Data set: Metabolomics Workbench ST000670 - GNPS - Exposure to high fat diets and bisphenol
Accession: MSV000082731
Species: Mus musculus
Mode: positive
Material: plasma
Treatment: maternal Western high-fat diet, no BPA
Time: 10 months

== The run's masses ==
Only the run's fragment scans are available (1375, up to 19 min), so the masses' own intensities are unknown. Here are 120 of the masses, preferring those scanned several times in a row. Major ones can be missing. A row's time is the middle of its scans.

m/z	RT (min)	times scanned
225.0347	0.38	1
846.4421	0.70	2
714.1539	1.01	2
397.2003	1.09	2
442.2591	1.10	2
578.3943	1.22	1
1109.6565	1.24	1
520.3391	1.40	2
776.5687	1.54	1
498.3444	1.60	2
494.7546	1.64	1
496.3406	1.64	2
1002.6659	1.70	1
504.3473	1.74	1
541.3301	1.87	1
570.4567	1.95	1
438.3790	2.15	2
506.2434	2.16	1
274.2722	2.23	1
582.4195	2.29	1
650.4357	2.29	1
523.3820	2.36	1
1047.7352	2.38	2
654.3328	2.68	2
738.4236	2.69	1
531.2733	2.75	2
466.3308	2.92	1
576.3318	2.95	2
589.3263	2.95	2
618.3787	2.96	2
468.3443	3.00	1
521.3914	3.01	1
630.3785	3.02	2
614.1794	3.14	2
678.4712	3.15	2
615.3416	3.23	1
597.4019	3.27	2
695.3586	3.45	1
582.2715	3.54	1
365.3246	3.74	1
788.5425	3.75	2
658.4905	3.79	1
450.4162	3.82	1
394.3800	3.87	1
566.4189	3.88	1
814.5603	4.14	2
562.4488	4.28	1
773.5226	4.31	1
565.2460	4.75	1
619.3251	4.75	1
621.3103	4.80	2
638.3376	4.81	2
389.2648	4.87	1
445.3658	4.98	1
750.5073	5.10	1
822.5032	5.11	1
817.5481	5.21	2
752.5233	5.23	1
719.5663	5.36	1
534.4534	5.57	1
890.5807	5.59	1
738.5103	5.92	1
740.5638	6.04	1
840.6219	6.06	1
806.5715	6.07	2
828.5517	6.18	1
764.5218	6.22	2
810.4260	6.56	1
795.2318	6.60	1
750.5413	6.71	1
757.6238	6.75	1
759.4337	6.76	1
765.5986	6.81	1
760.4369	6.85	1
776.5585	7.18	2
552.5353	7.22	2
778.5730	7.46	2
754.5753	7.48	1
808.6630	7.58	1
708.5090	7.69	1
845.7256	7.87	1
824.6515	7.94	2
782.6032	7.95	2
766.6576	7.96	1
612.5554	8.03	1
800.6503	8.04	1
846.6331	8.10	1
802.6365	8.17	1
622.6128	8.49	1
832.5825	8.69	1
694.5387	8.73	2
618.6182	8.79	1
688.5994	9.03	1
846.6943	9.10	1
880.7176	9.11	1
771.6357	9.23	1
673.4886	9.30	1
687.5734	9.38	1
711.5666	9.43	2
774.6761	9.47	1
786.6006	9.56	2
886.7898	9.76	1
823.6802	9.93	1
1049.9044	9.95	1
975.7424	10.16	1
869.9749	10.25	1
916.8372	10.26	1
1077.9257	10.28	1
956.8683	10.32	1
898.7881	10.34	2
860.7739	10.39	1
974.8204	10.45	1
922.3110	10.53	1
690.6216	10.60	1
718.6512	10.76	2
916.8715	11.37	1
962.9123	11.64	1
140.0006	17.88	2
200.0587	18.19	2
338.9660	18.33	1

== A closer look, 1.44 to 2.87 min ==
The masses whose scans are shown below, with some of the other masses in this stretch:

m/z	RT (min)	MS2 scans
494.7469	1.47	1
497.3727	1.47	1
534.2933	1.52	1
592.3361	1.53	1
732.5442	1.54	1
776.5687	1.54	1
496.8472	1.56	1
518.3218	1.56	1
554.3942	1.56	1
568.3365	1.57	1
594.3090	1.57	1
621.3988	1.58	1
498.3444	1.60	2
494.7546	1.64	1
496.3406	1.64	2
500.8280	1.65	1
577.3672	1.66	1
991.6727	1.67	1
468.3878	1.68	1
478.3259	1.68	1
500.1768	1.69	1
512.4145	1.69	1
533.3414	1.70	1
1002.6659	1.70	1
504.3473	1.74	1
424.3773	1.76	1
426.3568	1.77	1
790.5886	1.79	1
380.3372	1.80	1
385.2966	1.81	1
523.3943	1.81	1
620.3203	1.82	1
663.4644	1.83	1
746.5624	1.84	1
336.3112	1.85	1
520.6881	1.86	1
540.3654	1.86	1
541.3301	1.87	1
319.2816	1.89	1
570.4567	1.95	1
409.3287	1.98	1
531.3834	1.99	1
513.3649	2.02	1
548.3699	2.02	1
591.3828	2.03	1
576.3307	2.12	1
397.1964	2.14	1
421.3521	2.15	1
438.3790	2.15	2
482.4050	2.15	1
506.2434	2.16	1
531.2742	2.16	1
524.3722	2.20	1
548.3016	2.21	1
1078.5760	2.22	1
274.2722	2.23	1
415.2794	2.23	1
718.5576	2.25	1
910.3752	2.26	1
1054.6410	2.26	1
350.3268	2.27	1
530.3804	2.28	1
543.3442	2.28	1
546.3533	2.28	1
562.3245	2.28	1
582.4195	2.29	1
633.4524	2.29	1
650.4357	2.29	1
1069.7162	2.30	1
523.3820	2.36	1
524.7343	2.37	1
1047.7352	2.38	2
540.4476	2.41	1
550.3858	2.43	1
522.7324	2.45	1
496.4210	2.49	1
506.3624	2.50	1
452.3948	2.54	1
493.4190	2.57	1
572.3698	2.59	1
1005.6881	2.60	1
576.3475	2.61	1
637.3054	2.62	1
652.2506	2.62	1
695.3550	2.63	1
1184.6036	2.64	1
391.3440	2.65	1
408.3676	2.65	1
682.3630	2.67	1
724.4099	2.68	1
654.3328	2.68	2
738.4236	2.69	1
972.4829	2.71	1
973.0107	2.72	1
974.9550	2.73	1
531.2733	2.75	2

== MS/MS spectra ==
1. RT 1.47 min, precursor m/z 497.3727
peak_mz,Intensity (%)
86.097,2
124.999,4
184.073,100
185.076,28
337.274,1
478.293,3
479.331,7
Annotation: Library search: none. Tentative formulas, best first: C24H54N2O6P+, score 0.09.

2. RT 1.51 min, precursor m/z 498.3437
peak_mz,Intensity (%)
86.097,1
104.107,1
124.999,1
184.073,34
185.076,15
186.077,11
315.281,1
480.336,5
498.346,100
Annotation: Tentative composition C24H51NO7P+. What was isolated is the M+2 isotope of that ion.

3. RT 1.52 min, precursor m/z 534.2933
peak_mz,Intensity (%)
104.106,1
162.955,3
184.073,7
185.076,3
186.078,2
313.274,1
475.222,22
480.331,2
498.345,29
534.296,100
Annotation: Tentative composition C24H50KNO7P+. A better scan would help confirm this.

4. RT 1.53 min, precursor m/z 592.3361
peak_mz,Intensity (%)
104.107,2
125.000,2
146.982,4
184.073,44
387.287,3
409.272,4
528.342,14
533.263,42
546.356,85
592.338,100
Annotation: Tentative composition C30H52NNaO7P+. A better scan would help confirm this.

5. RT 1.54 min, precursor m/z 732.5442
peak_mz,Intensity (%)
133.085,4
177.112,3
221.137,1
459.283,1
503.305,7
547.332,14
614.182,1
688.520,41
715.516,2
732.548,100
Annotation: Tentative composition C36H78NO13+. A better scan would help confirm this.

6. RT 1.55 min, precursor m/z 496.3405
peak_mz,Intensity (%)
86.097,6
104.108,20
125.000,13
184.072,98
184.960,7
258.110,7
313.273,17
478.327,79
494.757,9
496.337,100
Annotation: Lipid: LPC 16:0 (C24H50NO7P, [M+H]+). The spectrum gives chain length, not branching or attachment site.
Assigned peaks:
- 86.097 C5H12N+
- 104.108 C5H14NO+
- 125.000 C2H6O4P+
- 184.072 C5H15NO4P+
- 258.110 C8H21NO6P+
- 313.273 C19H37O3+ loss of C5H14NO4P
- 478.327 C24H49NO6P+ loss of H2O
- 496.337 C24H51NO7P+ precursor

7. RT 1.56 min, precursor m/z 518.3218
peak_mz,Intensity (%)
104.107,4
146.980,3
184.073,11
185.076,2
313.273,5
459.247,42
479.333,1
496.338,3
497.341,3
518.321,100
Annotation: Lipid LPC 16:0 (C24H50NO7P, [M+Na]+); chains and positions are not fixed.
Assigned peaks:
- 104.107 C5H14NO+
- 313.273 C19H37O3+
- 459.247 C21H41NaO7P+ loss of C3H9N
- 518.321 C24H50NNaO7P+ precursor

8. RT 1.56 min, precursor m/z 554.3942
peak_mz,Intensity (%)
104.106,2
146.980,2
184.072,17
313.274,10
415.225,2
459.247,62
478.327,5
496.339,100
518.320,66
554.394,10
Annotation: Tentative composition C26H57N3O7P+. A better scan would help confirm this. Some main peaks are unassigned, so the spectrum may be mixed.

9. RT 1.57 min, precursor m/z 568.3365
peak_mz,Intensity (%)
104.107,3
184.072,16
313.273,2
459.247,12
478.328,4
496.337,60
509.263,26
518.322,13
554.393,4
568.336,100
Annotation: C28H52NNaO7P+; most likely C28H52NO7P as [M+Na]+. No structure assigned. Likely class: Glycerophospholipids. A better scan would help confirm this.
Assigned peaks:
- 104.107 C5H14NO+
- 496.337 C24H51NO7P+ loss of C4HNa
- 509.263 C25H43NaO7P+ loss of C3H9N
- 568.336 C28H52NNaO7P+ precursor

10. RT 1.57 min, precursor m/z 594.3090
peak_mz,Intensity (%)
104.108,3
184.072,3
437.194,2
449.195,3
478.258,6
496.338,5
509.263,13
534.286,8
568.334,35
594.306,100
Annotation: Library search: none. Formula: undetermined. Losses from the precursor: C2H4O2 to 534.286. By mass alone: 104.108 C5H14NO+.

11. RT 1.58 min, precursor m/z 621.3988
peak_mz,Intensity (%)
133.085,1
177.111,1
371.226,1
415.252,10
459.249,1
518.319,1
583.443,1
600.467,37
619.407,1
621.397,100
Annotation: The ion is C30H62KO10+. Another ion of the same compound would help confirm this.

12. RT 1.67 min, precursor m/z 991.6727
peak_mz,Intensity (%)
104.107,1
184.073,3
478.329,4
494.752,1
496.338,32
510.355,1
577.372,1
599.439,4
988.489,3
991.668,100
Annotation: Appears at about the same time as scan 6, and the two masses fit one molecule, C24H50NO7P, as [M+H]+ there and [2M+H]+ here. That would make the ion C48H101N2O14P2+.
Assigned peaks:
- 184.073 C5H15NO4P+
- 991.668 C48H101N2O14P2+ precursor

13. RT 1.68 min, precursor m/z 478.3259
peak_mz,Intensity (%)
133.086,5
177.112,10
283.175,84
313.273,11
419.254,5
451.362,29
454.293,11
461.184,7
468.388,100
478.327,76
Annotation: Tentative composition C24H49NO6P+. Another ion of the same compound would help confirm this. Some main peaks are unassigned, so the spectrum may be mixed.

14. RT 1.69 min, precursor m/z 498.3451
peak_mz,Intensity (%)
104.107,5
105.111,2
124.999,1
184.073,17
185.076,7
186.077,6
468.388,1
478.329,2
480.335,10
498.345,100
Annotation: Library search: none. Formula: undetermined. Losses from the precursor: H2O to 480.335. By mass alone: 104.107 C5H14NO+. Often a marker: 104.107 (choline); isomers are possible.

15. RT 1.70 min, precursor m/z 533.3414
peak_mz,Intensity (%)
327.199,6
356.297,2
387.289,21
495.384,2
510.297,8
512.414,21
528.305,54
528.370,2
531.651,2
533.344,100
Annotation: Tentative composition C26H54KO8+. Another ion of the same compound would help confirm this.

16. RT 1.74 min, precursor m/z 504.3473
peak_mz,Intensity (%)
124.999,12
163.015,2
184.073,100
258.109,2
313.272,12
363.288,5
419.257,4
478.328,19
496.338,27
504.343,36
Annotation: C26H51NO6P+; most likely C26H50NO6P as [M+H]+. No structure assigned.
Assigned peaks:
- 124.999 C2H6O4P+
- 184.073 C5H15NO4P+
- 313.272 C19H37O3+ loss of C7H14NO3P
- 363.288 C23H39O3+
- 478.328 C24H49NO6P+ loss of C2H2
- 504.343 C26H51NO6P+ precursor

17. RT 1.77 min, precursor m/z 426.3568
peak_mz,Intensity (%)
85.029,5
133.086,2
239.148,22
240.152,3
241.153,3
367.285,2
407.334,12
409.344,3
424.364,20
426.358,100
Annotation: Tentative composition C25H48NO4+.

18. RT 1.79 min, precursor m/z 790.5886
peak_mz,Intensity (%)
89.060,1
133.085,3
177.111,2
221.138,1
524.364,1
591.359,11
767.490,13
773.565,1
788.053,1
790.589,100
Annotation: Tentative composition C39H84NO14+. This spectrum alone may not be enough to confirm it.
Assigned peaks:
- 89.060 C4H9O2+
- 133.085 C6H13O3+
- 177.111 C8H17O4+
- 221.138 C10H21O5+
- 591.359 C26H55O14+ loss of C13H29N
- 773.565 C39H81O14+ loss of NH3
- 790.589 C39H84NO14+ precursor
Possible structures for C39H80O14 [M+NH4]+ (probability):
- CCCCCCCCCCCCCOCCOCCOCCOCCOCCOCCOCCOCCOCCOCCOCCOCCOCCO 12%
- something else 88%

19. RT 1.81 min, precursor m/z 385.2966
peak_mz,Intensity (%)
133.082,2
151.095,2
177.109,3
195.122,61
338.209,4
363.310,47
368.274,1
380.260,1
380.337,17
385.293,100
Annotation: [M+Na]+ of C20H42O5; probably 3,6,9,12-Tetraoxatetracosan-1-ol, CCCCCCCCCCCCOCCOCCOCCOCCO or a near isomer.

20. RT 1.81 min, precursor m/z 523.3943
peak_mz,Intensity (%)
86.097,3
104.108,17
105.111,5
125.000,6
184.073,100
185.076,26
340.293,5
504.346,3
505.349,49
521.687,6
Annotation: Tentative composition C27H57NO6P+. What was isolated is the M+1 isotope of that ion.

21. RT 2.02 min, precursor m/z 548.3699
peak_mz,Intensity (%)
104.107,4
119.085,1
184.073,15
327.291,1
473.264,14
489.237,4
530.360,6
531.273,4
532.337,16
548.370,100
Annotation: [M+H]+ of LPC 20:2, C28H54NO7P (rule-based lipid annotation). The chain is known only by its carbons and double bonds.
Assigned peaks:
- 104.107 C5H14NO+
- 119.085 C9H11+
- 184.073 C5H15NO4P+
- 327.291 C20H39O3+
- 530.360 C28H53NO6P+ loss of H2O
- 532.337 C27H51NO7P+ loss of CH4
- 548.370 C28H55NO7P+ precursor

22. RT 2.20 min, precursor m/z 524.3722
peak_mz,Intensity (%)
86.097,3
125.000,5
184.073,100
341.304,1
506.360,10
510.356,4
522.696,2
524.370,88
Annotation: The ion is C26H55NO7P+.
Assigned peaks:
- 125.000 C2H6O4P+
- 184.073 C5H15NO4P+
- 506.360 C26H53NO6P+ loss of H2O
- 510.356 C25H53NO7P+ loss of CH2
- 524.370 C26H55NO7P+ precursor

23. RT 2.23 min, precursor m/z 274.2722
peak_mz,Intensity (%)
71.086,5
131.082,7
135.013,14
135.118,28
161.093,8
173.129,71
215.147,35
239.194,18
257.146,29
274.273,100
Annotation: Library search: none. Formula: undetermined. By mass alone: 71.086 C5H11+.

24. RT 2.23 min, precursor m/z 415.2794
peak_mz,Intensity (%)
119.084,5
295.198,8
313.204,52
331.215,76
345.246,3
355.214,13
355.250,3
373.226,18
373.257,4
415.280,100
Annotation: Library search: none. Tentative formulas, best first: C21H39N2O6+, score 0.13.

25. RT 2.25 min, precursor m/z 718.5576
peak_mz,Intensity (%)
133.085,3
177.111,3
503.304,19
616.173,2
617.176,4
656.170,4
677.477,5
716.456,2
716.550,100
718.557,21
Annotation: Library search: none. Tentative formulas, best first: C43H76NO7+, score 0.09.

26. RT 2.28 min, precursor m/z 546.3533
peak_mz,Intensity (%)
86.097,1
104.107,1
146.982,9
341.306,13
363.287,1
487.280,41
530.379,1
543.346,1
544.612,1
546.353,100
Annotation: Likely the lipid LPC 18:0 (C26H54NO7P, [M+Na]+).
Assigned peaks:
- 146.982 C2H5NaO4P+
- 341.306 C21H41O3+
- 487.280 C23H45NaO7P+ loss of C3H9N
- 546.353 C26H54NNaO7P+ precursor

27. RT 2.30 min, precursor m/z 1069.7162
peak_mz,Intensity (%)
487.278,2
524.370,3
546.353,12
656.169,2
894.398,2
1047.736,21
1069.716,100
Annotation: Appears at about the same time as scan 26, and the two masses fit one molecule, C26H54NO7P, as [M+Na]+ there and [2M+Na]+ here. The ion is then C52H108N2NaO14P2+.

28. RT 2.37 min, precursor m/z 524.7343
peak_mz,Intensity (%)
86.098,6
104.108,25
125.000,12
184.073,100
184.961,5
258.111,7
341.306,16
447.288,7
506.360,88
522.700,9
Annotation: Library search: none. Formula: undetermined. By mass alone: 104.108 C5H14NO+, 86.098 C5H12N+. Often a marker: 104.108 (choline); isomers are possible.

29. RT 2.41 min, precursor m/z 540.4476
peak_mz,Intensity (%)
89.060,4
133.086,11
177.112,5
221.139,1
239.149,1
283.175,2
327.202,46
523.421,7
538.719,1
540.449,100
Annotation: C28H62NO8+; most likely C28H58O8 as [M+NH4]+. No structure assigned.
Assigned peaks:
- 327.202 C14H31O8+
- 523.421 C28H59O8+ loss of NH3
- 540.449 C28H62NO8+ precursor
Possible structures for C28H58O8 [M+NH4]+ (probability):
- CCCCCCCCCCCCCCOCCOCCOCCOCCOCCOCCOCCO 26%
- CCCCCCCCCCCCC(C)OCCOCCOCCOCCOCCOCCOCCO (in silico) 6%
- something else 68%

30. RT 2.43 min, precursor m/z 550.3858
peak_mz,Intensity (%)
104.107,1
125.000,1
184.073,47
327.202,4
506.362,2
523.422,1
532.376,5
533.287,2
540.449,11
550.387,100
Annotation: Lipid: LPC 20:1 (C28H56NO7P, [M+H]+).
Assigned peaks:
- 184.073 C5H15NO4P+
- 506.362 C26H53NO6P+ loss of C2H4O
- 532.376 C28H55NO6P+ loss of H2O
- 550.387 C28H57NO7P+ precursor

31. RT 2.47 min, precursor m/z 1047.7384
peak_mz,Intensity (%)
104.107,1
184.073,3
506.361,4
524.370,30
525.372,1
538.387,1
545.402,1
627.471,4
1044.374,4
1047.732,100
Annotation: The ion is C52H109N2O14P2+.

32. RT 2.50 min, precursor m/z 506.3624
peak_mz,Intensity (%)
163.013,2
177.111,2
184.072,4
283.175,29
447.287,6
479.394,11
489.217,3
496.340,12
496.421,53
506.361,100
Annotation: Tentative composition C26H53NO6P+. This spectrum alone may not be enough to confirm it.

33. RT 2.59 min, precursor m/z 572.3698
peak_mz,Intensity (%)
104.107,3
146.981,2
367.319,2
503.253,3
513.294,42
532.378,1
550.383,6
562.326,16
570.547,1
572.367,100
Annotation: C28H56NNaO7P+; most likely C28H56NO7P as [M+Na]+. No structure assigned.
Assigned peaks:
- 104.107 C5H14NO+
- 146.981 C2H5NaO4P+
- 513.294 C25H47NaO7P+ loss of C3H9N
- 572.367 C28H56NNaO7P+ precursor

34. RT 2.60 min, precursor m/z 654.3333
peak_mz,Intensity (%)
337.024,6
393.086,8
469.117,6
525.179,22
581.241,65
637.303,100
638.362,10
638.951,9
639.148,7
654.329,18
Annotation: Tentatively CC(C)(C)c1ccc(OP2(=O)OCC3(CO2)COP(=O)(Oc2ccc(C(C)(C)C)cc2C(C)(C)C)OC3)c(C(C)(C)C)c1 (C33H50O8P2, [M+NH4]+).
Assigned peaks:
- 393.086 C15H23O8P2+
- 469.117 C21H27O8P2+ loss of C12H27N
- 525.179 C25H35O8P2+ loss of C8H19N
- 581.241 C29H43O8P2+ loss of C4H11N
- 637.303 C33H51O8P2+ loss of NH3
- 654.329 C33H54NO8P2+ precursor
Possible structures for C33H50O8P2 [M+NH4]+ (probability):
- CC(C)(C)c1ccc(OP2(=O)OCC3(CO2)COP(=O)(Oc2ccc(C(C)(C)C)cc2C(C)(C)C)OC3)c(C(C)(C)C)c1 63%
- something else 37%

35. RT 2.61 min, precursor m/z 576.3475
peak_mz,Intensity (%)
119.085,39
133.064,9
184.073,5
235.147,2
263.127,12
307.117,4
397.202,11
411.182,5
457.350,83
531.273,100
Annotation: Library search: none. Tentative formulas, best first: C32H51NO6P+, score 0.10. By mass alone: 119.085 C9H11+.

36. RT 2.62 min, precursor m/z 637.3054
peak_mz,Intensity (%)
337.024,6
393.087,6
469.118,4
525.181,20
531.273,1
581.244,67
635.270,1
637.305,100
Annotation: Appears at about the same time as scan 34, and together they fit one molecule, C33H50O8P2, as [M+NH4]+ there and [M+H]+ here. So this ion is probably C33H51O8P2+.
Assigned peaks:
- 393.087 C15H23O8P2+
- 469.118 C21H27O8P2+ loss of C12H24
- 525.181 C25H35O8P2+ loss of C8H16
- 581.244 C29H43O8P2+ loss of C4H8
- 637.305 C33H51O8P2+ precursor

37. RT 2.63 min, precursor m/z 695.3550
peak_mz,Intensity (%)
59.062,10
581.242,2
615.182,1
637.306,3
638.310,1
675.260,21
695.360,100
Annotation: Tentative composition C35H57N2O8P2+. Another ion of the same compound would help confirm this.

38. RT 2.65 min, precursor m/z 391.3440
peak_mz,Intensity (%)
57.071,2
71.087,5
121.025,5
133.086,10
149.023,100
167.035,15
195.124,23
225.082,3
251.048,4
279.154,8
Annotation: The ion is C22H47O5+. A better scan would help confirm this.

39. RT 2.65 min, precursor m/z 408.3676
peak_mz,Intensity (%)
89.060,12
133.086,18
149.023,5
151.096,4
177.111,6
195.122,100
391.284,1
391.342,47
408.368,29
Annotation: [M+NH4]+ of C22H46O5; a weak lead is 2-[2-[2-(2-tetradecoxyethoxy)ethoxy]ethoxy]ethanol, CCCCCCCCCCCCCCOCCOCCOCCOCCO or something close to it.
Assigned peaks:
- 151.096 C6H15O4+
- 195.122 C8H19O5+
- 391.342 C22H47O5+ loss of NH3
- 408.368 C22H50NO5+ precursor

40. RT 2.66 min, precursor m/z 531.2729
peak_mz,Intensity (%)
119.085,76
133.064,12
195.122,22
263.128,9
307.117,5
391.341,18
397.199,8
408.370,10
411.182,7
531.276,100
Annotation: Tentative composition C33H39O6+. Another ion of the same compound would help confirm this.
Assigned peaks:
- 119.085 C9H11+
- 133.064 C9H9O+
- 195.122 C8H19O5+
- 263.128 C15H19O4+
- 307.117 C16H19O6+
- 397.199 C24H29O5+ loss of C9H10O
- 411.182 C24H27O6+ loss of C9H12
- 531.276 C33H39O6+ precursor

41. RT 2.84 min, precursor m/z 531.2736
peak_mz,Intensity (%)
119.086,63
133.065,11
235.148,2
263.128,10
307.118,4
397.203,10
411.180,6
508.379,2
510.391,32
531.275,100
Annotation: Tentative composition C33H39O6+. Another ion of the same compound would help confirm this.
Assigned peaks:
- 119.086 C9H11+
- 133.065 C9H9O+
- 263.128 C15H19O4+
- 307.118 C16H19O6+
- 397.203 C24H29O5+ loss of C9H10O
- 411.180 C24H27O6+ loss of C9H12
- 531.275 C33H39O6+ precursor

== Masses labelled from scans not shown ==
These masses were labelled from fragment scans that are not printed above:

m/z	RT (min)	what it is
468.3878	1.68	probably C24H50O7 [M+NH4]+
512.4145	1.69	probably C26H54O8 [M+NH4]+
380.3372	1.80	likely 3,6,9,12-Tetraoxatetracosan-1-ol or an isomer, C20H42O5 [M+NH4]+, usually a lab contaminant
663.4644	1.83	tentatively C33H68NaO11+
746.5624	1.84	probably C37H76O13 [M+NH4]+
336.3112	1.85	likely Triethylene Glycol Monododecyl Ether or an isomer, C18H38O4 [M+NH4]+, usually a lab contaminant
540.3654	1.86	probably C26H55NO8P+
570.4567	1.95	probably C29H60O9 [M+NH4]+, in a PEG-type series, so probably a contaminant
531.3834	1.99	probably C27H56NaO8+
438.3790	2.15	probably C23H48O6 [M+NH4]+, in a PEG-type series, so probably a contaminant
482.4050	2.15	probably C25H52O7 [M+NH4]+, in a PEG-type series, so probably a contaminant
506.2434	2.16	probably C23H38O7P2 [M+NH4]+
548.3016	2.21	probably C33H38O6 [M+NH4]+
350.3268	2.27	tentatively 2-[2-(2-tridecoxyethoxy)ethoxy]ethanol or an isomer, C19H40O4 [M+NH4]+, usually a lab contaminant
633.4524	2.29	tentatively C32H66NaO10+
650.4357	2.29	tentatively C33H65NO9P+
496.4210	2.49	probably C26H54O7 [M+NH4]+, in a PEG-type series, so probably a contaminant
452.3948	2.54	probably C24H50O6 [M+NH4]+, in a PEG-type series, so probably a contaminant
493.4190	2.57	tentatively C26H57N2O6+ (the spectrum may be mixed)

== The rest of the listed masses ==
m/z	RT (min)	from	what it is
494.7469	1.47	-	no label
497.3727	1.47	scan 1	no label
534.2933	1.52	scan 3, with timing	probably [M+K]+ of the molecule that gives 518.3218 (LPC 16:0)
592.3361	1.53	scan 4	tentatively C30H52NNaO7P+
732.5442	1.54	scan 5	tentatively C36H78NO13+
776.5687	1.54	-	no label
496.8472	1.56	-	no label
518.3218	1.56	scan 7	LPC 16:0, C24H50NO7P [M+Na]+
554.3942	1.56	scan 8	tentatively C26H57N3O7P+ (the spectrum may be mixed)
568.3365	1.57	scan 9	probably C28H52NO7P [M+Na]+
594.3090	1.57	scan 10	no label
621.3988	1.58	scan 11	probably C30H62KO10+
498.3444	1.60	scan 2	perhaps an isotope peak of C24H51NO7P+
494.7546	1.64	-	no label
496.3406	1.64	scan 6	LPC 16:0, C24H50NO7P [M+H]+
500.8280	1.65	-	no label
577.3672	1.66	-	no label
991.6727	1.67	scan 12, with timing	probably [2M+H]+ of the molecule that gives 496.3406 (LPC 16:0)
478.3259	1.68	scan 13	tentatively C24H49NO6P+ (the spectrum may be mixed)
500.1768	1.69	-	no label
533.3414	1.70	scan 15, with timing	probably [M+K]+ of the molecule that gives 512.4145 (C26H54O8)
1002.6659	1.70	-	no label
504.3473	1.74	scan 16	probably C26H50NO6P [M+H]+
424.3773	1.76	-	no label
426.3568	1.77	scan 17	tentatively C25H48NO4+
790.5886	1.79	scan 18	tentatively C39H84NO14+
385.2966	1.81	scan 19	likely 3,6,9,12-Tetraoxatetracosan-1-ol or an isomer, C20H42O5 [M+Na]+, usually a lab contaminant
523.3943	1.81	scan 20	perhaps an isotope peak of C27H57NO6P+
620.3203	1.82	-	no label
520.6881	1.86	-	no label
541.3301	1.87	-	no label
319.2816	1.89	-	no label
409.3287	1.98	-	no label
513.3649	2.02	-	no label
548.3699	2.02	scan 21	LPC 20:2, C28H54NO7P [M+H]+
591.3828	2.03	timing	probably [M+K]+ of the molecule that gives 570.4567 (C29H60O9), in a PEG-type series, so probably a contaminant
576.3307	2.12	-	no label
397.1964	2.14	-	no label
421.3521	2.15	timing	probably [M+H]+ of the molecule that gives 438.3790 (C23H48O6), in a PEG-type series, so probably a contaminant
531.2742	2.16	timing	probably [M+H]+ of the molecule that gives 548.3016 (C33H38O6)
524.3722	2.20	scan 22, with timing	probably [M+H]+ of the molecule that gives 546.3533 (likely LPC 18:0)
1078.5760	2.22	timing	probably [2M+NH4]+ of the molecule that gives 548.3016 (C33H38O6)
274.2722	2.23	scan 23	no label
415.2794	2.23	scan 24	no label
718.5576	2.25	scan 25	no label
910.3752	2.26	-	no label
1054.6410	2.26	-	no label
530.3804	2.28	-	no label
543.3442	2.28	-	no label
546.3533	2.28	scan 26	likely LPC 18:0, C26H54NO7P [M+Na]+
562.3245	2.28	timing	probably [M+K]+ of the molecule that gives 546.3533 (likely LPC 18:0)
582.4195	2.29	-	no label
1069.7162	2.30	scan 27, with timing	probably [2M+Na]+ of the molecule that gives 546.3533 (likely LPC 18:0)
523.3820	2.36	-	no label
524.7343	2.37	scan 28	no label
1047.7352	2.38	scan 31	probably C52H109N2O14P2+
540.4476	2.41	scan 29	probably C28H58O8 [M+NH4]+, in a PEG-type series, so probably a contaminant
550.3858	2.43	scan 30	LPC 20:1, C28H56NO7P [M+H]+
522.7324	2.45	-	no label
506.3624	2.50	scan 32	tentatively C26H53NO6P+
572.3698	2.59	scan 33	probably C28H56NO7P [M+Na]+
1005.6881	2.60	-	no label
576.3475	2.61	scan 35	no label
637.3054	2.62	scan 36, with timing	probably [M+H]+ of the molecule that gives 654.3328 (C33H50O8P2), usually a lab contaminant
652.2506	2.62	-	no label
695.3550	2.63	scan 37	tentatively C35H57N2O8P2+
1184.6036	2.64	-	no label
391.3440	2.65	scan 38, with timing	probably [M+H]+ of the molecule that gives 408.3676 (C22H46O5), usually a lab contaminant
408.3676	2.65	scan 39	tentatively 2-[2-[2-(2-tetradecoxyethoxy)ethoxy]ethoxy]ethanol or an isomer, C22H46O5 [M+NH4]+, usually a lab contaminant
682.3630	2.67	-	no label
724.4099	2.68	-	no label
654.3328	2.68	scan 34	tentatively CC(C)(C)c1ccc(OP2(=O)OCC3(CO2)COP(=O)(Oc2ccc(C(C)(C)C)cc2C(C)(C)C)OC3)c(C(C)(C)C)c1, C33H50O8P2 [M+NH4]+, usually a lab contaminant
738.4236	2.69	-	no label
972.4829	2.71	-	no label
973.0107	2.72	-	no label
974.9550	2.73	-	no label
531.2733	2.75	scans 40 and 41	tentatively C33H39O6+

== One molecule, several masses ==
- At 1.56 min, 2 masses probably come from one molecule, LPC 16:0 (C24H50NO7P): 518.3218 [M+Na]+ and 534.2933 [M+K]+.
- At 1.64 min, 2 masses probably come from one molecule, LPC 16:0 (C24H50NO7P): 496.3406 [M+H]+ and 991.6727 [2M+H]+.
- At 1.69 min, 2 masses probably come from one molecule, C26H54O8: 512.4145 [M+NH4]+ and 533.3414 [M+K]+.
- At 1.95 min, 2 masses probably come from one molecule, C29H60O9, in a PEG-type series, so probably a contaminant: 570.4567 [M+NH4]+ and 591.3828 [M+K]+.
- At 2.15 min, 2 masses probably come from one molecule, C23H48O6, in a PEG-type series, so probably a contaminant: 438.3790 [M+NH4]+ and 421.3521 [M+H]+.
- At 2.21 min, 3 masses probably come from one molecule, C33H38O6: 548.3016 [M+NH4]+, 531.2742 [M+H]+ and 1078.5760 [2M+NH4]+.
- At 2.28 min, 4 masses probably come from one molecule, likely LPC 18:0 (C26H54NO7P): 546.3533 [M+Na]+, 524.3722 [M+H]+, 562.3245 [M+K]+ and 1069.7162 [2M+Na]+.
- At 2.65 min, 2 masses probably come from one molecule, tentatively 2-[2-[2-(2-tetradecoxyethoxy)ethoxy]ethoxy]ethanol or an isomer (C22H46O5), usually a lab contaminant: 408.3676 [M+NH4]+ and 391.3440 [M+H]+.
- At 2.68 min, 2 masses probably come from one molecule, tentatively CC(C)(C)c1ccc(OP2(=O)OCC3(CO2)COP(=O)(Oc2ccc(C(C)(C)C)cc2C(C)(C)C)OC3)c(C(C)(C)C)c1 (C33H50O8P2), usually a lab contaminant: 654.3328 [M+NH4]+ and 637.3054 [M+H]+.